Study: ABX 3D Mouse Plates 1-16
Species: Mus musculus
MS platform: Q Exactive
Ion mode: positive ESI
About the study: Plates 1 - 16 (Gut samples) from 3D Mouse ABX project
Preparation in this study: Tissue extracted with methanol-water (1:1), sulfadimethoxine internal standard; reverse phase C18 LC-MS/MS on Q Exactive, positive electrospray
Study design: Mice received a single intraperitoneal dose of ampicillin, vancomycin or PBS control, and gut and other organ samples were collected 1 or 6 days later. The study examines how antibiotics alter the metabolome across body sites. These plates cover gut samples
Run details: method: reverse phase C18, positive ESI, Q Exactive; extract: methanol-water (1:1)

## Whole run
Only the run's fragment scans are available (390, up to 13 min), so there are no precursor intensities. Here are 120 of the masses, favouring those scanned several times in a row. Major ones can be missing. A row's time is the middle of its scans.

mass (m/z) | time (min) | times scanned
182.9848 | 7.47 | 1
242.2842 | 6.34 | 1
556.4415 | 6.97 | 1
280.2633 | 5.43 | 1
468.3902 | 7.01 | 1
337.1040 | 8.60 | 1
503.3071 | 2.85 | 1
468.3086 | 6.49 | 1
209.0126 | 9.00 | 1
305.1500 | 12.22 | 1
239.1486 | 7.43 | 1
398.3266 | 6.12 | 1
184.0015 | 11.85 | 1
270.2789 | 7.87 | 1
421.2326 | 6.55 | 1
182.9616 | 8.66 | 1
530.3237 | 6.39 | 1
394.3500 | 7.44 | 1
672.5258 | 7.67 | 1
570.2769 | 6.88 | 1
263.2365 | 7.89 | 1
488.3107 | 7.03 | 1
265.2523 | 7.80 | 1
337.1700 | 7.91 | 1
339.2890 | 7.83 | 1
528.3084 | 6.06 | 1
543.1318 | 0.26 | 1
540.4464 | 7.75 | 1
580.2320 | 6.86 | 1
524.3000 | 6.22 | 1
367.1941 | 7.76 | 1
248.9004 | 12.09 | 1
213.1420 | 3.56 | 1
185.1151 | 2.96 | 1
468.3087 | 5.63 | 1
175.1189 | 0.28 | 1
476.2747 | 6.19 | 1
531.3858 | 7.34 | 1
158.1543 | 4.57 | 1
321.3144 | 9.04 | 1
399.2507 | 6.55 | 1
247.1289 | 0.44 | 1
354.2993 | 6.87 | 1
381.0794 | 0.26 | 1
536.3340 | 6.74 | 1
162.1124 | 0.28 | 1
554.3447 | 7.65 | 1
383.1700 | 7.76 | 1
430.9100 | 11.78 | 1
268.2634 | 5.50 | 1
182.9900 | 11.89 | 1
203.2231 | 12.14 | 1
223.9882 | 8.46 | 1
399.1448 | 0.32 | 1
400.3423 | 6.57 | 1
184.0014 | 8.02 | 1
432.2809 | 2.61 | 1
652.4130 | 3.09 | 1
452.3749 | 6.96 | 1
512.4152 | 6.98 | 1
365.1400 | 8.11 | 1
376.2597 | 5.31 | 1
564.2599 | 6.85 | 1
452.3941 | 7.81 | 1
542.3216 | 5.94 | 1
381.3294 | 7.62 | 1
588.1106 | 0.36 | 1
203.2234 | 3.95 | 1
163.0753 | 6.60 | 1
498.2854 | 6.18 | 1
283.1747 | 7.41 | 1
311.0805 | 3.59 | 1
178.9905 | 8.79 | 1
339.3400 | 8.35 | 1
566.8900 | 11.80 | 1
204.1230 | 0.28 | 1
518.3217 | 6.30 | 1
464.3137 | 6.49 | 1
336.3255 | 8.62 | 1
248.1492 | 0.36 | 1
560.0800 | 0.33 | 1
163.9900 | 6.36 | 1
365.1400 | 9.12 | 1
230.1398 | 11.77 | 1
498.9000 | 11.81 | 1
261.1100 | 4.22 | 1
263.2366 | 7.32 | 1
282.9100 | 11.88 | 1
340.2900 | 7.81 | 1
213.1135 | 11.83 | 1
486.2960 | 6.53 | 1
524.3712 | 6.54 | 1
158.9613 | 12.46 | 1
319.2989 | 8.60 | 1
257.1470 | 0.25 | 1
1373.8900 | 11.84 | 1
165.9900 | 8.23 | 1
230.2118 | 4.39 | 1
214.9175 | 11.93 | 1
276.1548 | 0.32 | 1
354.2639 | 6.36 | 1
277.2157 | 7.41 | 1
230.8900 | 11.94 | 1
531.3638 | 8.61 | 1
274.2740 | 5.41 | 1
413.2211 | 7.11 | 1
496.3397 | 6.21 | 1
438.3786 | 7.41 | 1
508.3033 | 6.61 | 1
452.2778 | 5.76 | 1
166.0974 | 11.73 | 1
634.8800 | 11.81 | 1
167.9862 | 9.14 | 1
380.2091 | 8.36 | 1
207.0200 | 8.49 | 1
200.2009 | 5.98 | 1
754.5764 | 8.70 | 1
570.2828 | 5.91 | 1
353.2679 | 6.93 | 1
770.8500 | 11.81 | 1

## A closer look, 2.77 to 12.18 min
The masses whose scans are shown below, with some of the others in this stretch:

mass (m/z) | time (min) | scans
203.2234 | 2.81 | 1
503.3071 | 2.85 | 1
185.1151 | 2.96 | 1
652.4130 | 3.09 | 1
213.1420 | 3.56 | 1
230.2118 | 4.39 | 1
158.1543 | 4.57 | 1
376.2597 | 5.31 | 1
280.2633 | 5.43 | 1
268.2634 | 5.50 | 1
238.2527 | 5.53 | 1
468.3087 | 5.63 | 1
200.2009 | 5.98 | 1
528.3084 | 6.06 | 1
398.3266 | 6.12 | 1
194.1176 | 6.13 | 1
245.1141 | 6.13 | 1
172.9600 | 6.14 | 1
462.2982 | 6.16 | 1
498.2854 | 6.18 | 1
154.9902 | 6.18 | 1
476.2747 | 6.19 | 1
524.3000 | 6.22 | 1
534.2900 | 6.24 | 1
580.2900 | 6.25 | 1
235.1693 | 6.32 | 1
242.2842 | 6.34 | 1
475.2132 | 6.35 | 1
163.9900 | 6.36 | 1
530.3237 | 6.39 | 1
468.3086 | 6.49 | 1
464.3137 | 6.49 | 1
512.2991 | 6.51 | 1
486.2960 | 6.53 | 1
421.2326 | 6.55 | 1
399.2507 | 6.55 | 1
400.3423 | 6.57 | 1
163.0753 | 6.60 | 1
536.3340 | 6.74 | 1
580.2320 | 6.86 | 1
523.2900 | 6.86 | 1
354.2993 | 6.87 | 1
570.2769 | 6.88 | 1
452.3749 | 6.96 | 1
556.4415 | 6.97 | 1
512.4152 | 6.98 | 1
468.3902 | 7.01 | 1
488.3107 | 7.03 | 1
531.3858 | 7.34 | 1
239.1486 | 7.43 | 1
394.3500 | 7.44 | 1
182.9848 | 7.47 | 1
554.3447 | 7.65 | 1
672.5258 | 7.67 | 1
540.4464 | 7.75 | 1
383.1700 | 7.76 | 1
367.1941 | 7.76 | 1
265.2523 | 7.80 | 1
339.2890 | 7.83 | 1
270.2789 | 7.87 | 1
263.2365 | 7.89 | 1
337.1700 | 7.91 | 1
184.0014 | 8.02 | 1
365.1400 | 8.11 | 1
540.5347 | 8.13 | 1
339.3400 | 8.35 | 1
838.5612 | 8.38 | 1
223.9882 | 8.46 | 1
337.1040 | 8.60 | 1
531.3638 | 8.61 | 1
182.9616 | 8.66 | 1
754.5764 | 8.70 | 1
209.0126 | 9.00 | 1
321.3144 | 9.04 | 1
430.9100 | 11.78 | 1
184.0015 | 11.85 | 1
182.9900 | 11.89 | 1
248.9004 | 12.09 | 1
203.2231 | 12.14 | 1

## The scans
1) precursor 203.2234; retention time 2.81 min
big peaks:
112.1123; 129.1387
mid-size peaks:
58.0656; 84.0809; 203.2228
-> C10H26N4, seen as [M+H]+; assigned to Spermine, NCCCNCCCCNCCCN. (p = 0.92). Likely class: Organonitrogen compounds.
Structure candidates for C10H26N4 [M+H]+, most likely first: Spermine, NCCCNCCCCNCCCN, p=92% | not listed, p=8%
Peak formulas, by exact mass: 203.2228 C10H27N4+ (precursor) | 129.1387 C7H17N2+ | 84.0809 C5H10N+ | 58.0656 C3H8N+

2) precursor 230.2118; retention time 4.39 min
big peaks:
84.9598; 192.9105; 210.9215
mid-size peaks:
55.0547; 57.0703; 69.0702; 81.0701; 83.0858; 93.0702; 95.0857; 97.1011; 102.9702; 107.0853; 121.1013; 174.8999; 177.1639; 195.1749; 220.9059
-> Ion formula probably C13H28NO2+. Much of the strong signal is not assigned to this ion.

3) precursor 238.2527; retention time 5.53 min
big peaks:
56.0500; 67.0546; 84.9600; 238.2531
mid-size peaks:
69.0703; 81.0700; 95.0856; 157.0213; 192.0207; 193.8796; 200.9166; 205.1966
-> Composition C16H32N+; not identified further. (p = 0.99).
Peak formulas, by exact mass: 238.2531 C16H32N+ (precursor) | 95.0856 C7H11+ | 81.0700 C6H9+ | 69.0703 C5H9+ | 67.0546 C5H7+ | 56.0500 C3H6N+

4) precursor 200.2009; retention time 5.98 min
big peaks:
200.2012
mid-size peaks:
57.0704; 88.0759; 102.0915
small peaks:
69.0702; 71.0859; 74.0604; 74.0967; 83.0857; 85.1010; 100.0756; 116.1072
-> Likely Dodecanamide, CCCCCCCCCCCC(N)=O or a close isomer (C12H25NO, [M+H]+). (p = 0.76). Likely class: Fatty Acyls.
Peak formulas, by exact mass: 200.2012 C12H26NO+ (precursor) | 116.1072 C6H14NO+ | 102.0915 C5H12NO+ | 100.0756 C5H10NO+ | 88.0759 C4H10NO+ | 85.1010 C6H13+ | 83.0857 C6H11+ | 74.0967 C4H12N+ | 74.0604 C3H8NO+ | 71.0859 C5H11+ | 69.0702 C5H9+ | 57.0704 C4H9+

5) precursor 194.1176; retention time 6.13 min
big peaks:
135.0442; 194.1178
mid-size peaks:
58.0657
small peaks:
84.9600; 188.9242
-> [M]+ of C11H16NO2; best candidate, uncertain: (4-carboxyphenyl)methyl-trimethylazanium, C[N+](C)(C)Cc1ccc(C(=O)O)cc1. (p = 0.57).
Structure candidates for C11H16NO2 [M]+, most likely first: (4-carboxyphenyl)methyl-trimethylazanium, C[N+](C)(C)Cc1ccc(C(=O)O)cc1, p=57% | (3-carboxyphenyl)methyl-trimethylazanium, C[N+](C)(C)Cc1cccc(C(=O)O)c1, p=6% | not listed, p=37%
Peak formulas, by exact mass: 194.1178 C11H16NO2+ (precursor) | 135.0442 C8H7O2+ | 58.0657 C3H8N+

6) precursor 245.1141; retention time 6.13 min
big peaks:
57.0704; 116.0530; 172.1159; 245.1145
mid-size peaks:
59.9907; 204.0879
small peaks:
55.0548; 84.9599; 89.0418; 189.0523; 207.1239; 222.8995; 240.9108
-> Ion formula probably C11H21N2S2+. (p = 0.84).
Peak formulas, by exact mass: 245.1145 C11H21N2S2+ (precursor) | 204.0879 C9H18NS2+ | 189.0523 C7H13N2S2+ | 172.1159 C9H18NS+ | 116.0530 C5H10NS+ | 89.0418 C4H9S+ | 59.9907 CH2NS+ | 57.0704 C4H9+ | 55.0548 C4H7+

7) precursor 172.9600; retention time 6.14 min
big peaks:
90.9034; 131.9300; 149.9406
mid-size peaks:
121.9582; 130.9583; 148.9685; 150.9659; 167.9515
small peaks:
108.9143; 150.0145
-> Likely inorganic or metal-containing ion. (p = 0.80)

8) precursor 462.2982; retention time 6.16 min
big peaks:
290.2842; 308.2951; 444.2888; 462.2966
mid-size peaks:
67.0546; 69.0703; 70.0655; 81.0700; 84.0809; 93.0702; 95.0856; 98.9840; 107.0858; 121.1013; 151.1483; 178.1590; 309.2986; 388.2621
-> Probably LPE O-18:3, C23H44NO6P, as [M+H]+. (p = 0.82).
Peak formulas, by exact mass: 462.2966 C23H45NO6P+ (precursor) | 444.2888 C23H43NO5P+ | 388.2621 C20H39NO4P+ | 308.2951 C20H38NO+ | 290.2842 C20H36N+ | 178.1590 C12H20N+ | 151.1483 C11H19+ | 121.1013 C9H13+ | 107.0858 C8H11+ | 98.9840 H4O4P+ | 95.0856 C7H11+ | 93.0702 C7H9+ | 84.0809 C5H10N+ | 81.0700 C6H9+ | 70.0655 C4H8N+ | 69.0703 C5H9+ | 67.0546 C5H7+

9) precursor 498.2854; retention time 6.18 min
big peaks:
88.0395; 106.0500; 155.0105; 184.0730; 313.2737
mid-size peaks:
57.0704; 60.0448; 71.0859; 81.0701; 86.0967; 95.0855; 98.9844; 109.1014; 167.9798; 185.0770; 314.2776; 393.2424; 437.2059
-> Tentatively the lipid LPS 16:0 (C22H44NO9P, [M+H]+). This scan alone may not settle the call. (p = 0.57).
Peak formulas, by exact mass: 393.2424 C19H38O6P+ | 313.2737 C19H37O3+ | 184.0730 C5H15NO4P+ | 155.0105 C3H8O5P+ | 109.1014 C8H13+ | 106.0500 C3H8NO3+ | 98.9844 H4O4P+ | 95.0855 C7H11+ | 88.0395 C3H6NO2+ | 86.0967 C5H12N+ | 81.0701 C6H9+ | 71.0859 C5H11+ | 60.0448 C2H6NO+ | 57.0704 C4H9+

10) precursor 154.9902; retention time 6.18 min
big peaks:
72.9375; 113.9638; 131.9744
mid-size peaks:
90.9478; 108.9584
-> Likely inorganic or metal-containing ion. (p = 0.80)

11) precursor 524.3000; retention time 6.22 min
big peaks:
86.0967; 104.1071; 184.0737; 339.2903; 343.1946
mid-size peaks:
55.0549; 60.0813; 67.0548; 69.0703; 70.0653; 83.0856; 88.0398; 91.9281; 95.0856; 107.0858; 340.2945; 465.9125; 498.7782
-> Ion formula probably C24H47NO9P+. (p = 0.52). Likely class: Glycerophospholipids.
Peak formulas, by exact mass: 339.2903 C21H39O3+ | 184.0737 C5H15NO4P+ | 107.0858 C8H11+ | 104.1071 C5H14NO+ | 95.0856 C7H11+ | 88.0398 C3H6NO2+ | 86.0967 C5H12N+ | 83.0856 C6H11+ | 70.0653 C4H8N+ | 69.0703 C5H9+ | 67.0548 C5H7+ | 60.0813 C3H10N+ | 55.0549 C4H7+

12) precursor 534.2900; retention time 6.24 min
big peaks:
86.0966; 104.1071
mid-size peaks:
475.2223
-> Small ions: 104.1071 C5H14NO+, 86.0966 C5H12N+. Often a marker: 104.1071 (choline), 86.0966 (leucine or isoleucine immonium); isomers are possible. No formula scored well. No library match.

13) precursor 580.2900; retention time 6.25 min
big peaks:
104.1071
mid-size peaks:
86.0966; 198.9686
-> Small ions: 104.1071 C5H14NO+, 86.0966 C5H12N+. Often a marker: 104.1071 (choline); isomers are possible. No formula scored well. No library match.

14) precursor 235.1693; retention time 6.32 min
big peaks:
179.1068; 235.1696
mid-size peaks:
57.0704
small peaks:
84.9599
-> Likely 3,5-Ditert-butyl-4-hydroxybenzaldehyde, CC(C)(C)c1cc(C=O)cc(C(C)(C)C)c1O (C15H22O2, [M+H]+). (p = 0.88).
Structure candidates for C15H22O2 [M+H]+, most likely first: 3,5-Ditert-butyl-4-hydroxybenzaldehyde, CC(C)(C)c1cc(C=O)cc(C(C)(C)C)c1O, p=88% | 3,5-Di-tert-butylsalicylaldehyde, CC(C)(C)c1cc(C=O)c(O)c(C(C)(C)C)c1, p=6% | not listed, p=6%
Peak formulas, by exact mass: 235.1696 C15H23O2+ (precursor) | 179.1068 C11H15O2+ | 57.0704 C4H9+

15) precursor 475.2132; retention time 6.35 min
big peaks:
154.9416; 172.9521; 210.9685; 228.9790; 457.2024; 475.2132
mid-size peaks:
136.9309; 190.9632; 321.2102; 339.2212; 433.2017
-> Precursor loses H2O to 457.2024, C2H2O to 433.2017. No formula scored well. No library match.

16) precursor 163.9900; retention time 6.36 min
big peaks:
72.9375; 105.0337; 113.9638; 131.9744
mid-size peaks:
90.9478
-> Likely inorganic or metal-containing ion. (p = 0.80)

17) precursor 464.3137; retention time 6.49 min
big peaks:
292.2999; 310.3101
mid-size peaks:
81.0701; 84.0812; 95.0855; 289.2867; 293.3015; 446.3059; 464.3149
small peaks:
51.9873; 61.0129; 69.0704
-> Lipid LPE O-18:2 (C23H46NO6P, [M+H]+); chains and positions are not fixed. (p = 0.95).
Peak formulas, by exact mass: 464.3149 C23H47NO6P+ (precursor) | 446.3059 C23H45NO5P+ | 310.3101 C20H40NO+ | 292.2999 C20H38N+ | 95.0855 C7H11+ | 84.0812 C5H10N+ | 81.0701 C6H9+ | 69.0704 C5H9+

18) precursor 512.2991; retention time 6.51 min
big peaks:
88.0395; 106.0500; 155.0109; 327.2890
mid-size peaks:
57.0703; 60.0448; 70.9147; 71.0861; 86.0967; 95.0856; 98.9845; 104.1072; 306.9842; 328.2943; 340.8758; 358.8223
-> Tentatively the lipid LPS 17:0 (C23H46NO9P, [M+H]+). (p = 0.56).
Peak formulas, by exact mass: 327.2890 C20H39O3+ | 155.0109 C3H8O5P+ | 106.0500 C3H8NO3+ | 104.1072 C5H14NO+ | 98.9845 H4O4P+ | 95.0856 C7H11+ | 88.0395 C3H6NO2+ | 86.0967 C5H12N+ | 71.0861 C5H11+ | 60.0448 C2H6NO+ | 57.0703 C4H9+

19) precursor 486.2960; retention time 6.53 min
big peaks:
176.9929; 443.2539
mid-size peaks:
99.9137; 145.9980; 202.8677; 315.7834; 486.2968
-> Appears at about the same time as scan 17, and together they fit one molecule, C23H46NO6P, as [M+H]+ there and [M+Na]+ here. Probably LPE O-18:2, C23H46NO6P, as [M+Na]+. (p = 0.88).
Peak formulas, by exact mass: 486.2968 C23H46NNaO6P+ (precursor) | 443.2539 C21H41NaO6P+ | 176.9929 C3H7NaO5P+ | 145.9980 C2H6NNaO3P+

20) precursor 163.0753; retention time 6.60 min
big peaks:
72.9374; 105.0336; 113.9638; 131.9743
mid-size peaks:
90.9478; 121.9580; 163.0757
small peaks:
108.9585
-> Composition C10H11O2+; not identified further. Much of the strong signal is not assigned to this ion.

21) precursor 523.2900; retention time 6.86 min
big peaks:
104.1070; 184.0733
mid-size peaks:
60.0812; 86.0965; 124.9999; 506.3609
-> Small ions: 104.1070 C5H14NO+, 86.0965 C5H12N+, 60.0812 C3H10N+. Often a marker: 104.1070 (choline); isomers are possible. No formula scored well. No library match.

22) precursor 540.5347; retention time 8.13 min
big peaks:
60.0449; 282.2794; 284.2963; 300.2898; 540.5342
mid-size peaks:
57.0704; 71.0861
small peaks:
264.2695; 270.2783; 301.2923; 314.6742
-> Ion formula probably C34H70NO3+. (p = 0.74).
Peak formulas, by exact mass: 540.5342 C34H70NO3+ (precursor) | 300.2898 C18H38NO2+ | 284.2963 C18H38NO+ | 282.2794 C18H36NO+ | 270.2783 C17H36NO+ | 264.2695 C18H34N+ | 71.0861 C5H11+ | 60.0449 C2H6NO+ | 57.0704 C4H9+

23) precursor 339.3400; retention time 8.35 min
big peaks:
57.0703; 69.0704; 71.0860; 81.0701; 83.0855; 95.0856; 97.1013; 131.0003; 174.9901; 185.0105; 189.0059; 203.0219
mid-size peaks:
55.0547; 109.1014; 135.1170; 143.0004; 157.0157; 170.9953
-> Small ions: 135.1170 C10H15+, 109.1014 C8H13+, 97.1013 C7H13+, 95.0856 C7H11+, 83.0855 C6H11+, 81.0701 C6H9+, 71.0860 C5H11+, 69.0704 C5H9+, 57.0703 C4H9+, 55.0547 C4H7+. No formula scored well. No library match.

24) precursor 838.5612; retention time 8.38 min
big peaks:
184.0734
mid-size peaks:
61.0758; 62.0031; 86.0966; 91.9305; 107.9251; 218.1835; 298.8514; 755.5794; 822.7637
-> Ion formula probably C46H81NO10P+. (p = 0.79). Likely class: Glycerophospholipids.
Peak formulas, by exact mass: 184.0734 C5H15NO4P+ | 86.0966 C5H12N+ | 62.0031 C4N+

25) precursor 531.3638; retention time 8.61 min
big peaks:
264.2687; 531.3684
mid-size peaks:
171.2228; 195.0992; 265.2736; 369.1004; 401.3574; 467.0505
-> Ion formula probably C30H52NaO6+. This scan alone may not settle the call. Much of the strong signal is not assigned to this ion.

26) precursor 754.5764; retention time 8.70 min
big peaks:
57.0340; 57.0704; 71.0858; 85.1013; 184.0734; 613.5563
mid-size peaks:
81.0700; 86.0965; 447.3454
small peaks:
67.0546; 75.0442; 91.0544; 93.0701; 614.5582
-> Ion formula probably C41H82NNaO7P+. (p = 0.85). Likely class: Glycerophospholipids. This ion alone may not settle the call.
Peak formulas, by exact mass: 447.3454 C26H48NaO4+ | 93.0701 C7H9+ | 91.0544 C7H7+ | 86.0965 C5H12N+ | 85.1013 C6H13+ | 81.0700 C6H9+ | 75.0442 C3H7O2+ | 71.0858 C5H11+ | 67.0546 C5H7+ | 57.0704 C4H9+ | 57.0340 C3H5O+

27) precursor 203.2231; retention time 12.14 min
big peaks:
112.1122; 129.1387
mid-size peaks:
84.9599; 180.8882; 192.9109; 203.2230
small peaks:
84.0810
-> Ion formula probably C10H27N4+. The call may need more than this one scan. Much of the strong signal is not assigned to this ion.

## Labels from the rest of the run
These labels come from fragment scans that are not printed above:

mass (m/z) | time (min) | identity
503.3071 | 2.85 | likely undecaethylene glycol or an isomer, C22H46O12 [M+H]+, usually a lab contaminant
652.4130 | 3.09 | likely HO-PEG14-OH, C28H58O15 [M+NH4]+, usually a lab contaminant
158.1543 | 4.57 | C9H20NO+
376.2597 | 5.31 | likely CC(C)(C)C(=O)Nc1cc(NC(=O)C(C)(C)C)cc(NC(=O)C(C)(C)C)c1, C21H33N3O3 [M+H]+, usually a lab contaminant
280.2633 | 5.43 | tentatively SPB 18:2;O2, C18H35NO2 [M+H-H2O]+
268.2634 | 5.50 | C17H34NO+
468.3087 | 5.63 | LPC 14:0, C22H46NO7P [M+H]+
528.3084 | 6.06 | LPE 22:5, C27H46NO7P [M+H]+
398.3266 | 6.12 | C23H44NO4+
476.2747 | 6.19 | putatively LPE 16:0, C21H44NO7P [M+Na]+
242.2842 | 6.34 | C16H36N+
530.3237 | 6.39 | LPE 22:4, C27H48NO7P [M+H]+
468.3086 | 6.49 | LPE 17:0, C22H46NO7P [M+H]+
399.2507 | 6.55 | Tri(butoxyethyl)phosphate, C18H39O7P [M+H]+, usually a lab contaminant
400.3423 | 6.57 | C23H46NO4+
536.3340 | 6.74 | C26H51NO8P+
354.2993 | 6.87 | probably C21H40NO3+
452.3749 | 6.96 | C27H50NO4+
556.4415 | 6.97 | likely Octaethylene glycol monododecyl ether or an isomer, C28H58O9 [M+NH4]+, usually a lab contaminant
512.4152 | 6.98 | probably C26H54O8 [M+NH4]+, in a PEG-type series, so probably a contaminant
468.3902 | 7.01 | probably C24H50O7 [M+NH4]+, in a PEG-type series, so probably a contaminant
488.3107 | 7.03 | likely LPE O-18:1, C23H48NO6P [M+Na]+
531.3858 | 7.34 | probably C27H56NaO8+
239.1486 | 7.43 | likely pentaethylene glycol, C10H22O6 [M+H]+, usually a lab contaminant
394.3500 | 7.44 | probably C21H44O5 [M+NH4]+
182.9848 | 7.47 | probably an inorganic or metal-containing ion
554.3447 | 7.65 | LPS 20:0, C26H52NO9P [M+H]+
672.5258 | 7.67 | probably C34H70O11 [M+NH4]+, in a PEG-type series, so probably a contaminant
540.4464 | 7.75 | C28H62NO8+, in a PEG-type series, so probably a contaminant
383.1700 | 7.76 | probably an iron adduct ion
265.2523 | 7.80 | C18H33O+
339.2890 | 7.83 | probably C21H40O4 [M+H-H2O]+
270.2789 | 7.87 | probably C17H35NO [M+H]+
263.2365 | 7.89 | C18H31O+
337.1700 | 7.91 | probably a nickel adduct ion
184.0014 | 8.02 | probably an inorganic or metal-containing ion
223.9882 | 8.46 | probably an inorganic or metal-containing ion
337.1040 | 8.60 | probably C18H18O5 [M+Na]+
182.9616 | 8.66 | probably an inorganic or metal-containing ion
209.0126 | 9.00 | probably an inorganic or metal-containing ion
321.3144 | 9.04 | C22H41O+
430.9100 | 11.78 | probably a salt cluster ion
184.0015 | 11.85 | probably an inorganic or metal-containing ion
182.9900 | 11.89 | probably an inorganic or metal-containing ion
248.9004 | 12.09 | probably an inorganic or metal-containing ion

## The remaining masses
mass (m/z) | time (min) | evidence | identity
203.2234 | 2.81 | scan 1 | Spermine, C10H26N4 [M+H]+
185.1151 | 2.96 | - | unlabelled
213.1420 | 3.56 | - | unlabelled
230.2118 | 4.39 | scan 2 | tentatively C13H28NO2+ (the spectrum may be mixed)
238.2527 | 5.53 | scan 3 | C16H32N+
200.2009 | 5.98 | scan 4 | likely Dodecanamide or an isomer, C12H25NO [M+H]+, usually a lab contaminant
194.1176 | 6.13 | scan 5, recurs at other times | tentatively (4-carboxyphenyl)methyl-trimethylazanium, C11H16NO2 [M]+, usually a lab contaminant (perhaps background, or a peak's tail)
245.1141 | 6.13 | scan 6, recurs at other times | tentatively C11H21N2S2+ (perhaps background, or a peak's tail)
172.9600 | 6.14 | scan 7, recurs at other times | probably an inorganic or metal-containing ion (perhaps background, or a peak's tail)
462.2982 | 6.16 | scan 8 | likely LPE O-18:3, C23H44NO6P [M+H]+
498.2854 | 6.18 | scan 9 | tentatively LPS 16:0, C22H44NO9P [M+H]+
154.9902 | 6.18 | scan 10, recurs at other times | probably an inorganic or metal-containing ion (perhaps background, or a peak's tail)
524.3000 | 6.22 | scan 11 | tentatively C24H47NO9P+
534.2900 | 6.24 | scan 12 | unlabelled
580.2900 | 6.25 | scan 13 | unlabelled
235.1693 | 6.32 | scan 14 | likely 3,5-Ditert-butyl-4-hydroxybenzaldehyde, C15H22O2 [M+H]+, usually a lab contaminant
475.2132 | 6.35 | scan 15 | unlabelled
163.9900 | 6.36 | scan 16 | probably an inorganic or metal-containing ion
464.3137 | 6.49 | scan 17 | LPE O-18:2, C23H46NO6P [M+H]+
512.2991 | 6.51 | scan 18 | tentatively LPS 17:0, C23H46NO9P [M+H]+
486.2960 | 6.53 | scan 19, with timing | probably [M+Na]+ of the molecule that gives 464.3137 (LPE O-18:2)
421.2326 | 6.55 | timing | probably [M+Na]+ of the molecule that gives 399.2507 (Tri(butoxyethyl)phosphate), usually a lab contaminant
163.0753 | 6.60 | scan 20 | probably C10H11O2+ (the spectrum may be mixed)
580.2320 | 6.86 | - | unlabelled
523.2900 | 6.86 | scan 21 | unlabelled
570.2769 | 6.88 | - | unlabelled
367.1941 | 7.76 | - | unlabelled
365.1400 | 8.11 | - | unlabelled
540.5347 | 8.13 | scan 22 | tentatively C34H70NO3+
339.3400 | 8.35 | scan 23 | unlabelled
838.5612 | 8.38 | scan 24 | tentatively C46H81NO10P+
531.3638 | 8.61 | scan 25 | tentatively C30H52NaO6+ (the spectrum may be mixed)
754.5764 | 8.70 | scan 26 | tentatively C41H82NNaO7P+
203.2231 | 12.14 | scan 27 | tentatively C10H27N4+ (the spectrum may be mixed)

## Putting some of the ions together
- At 6.49 min, 2 masses probably come from one molecule, LPE O-18:2 (C23H46NO6P): 464.3137 [M+H]+ and 486.2960 [M+Na]+.
- At 6.55 min, 2 masses probably come from one molecule, Tri(butoxyethyl)phosphate (C18H39O7P), usually a lab contaminant: 399.2507 [M+H]+ and 421.2326 [M+Na]+.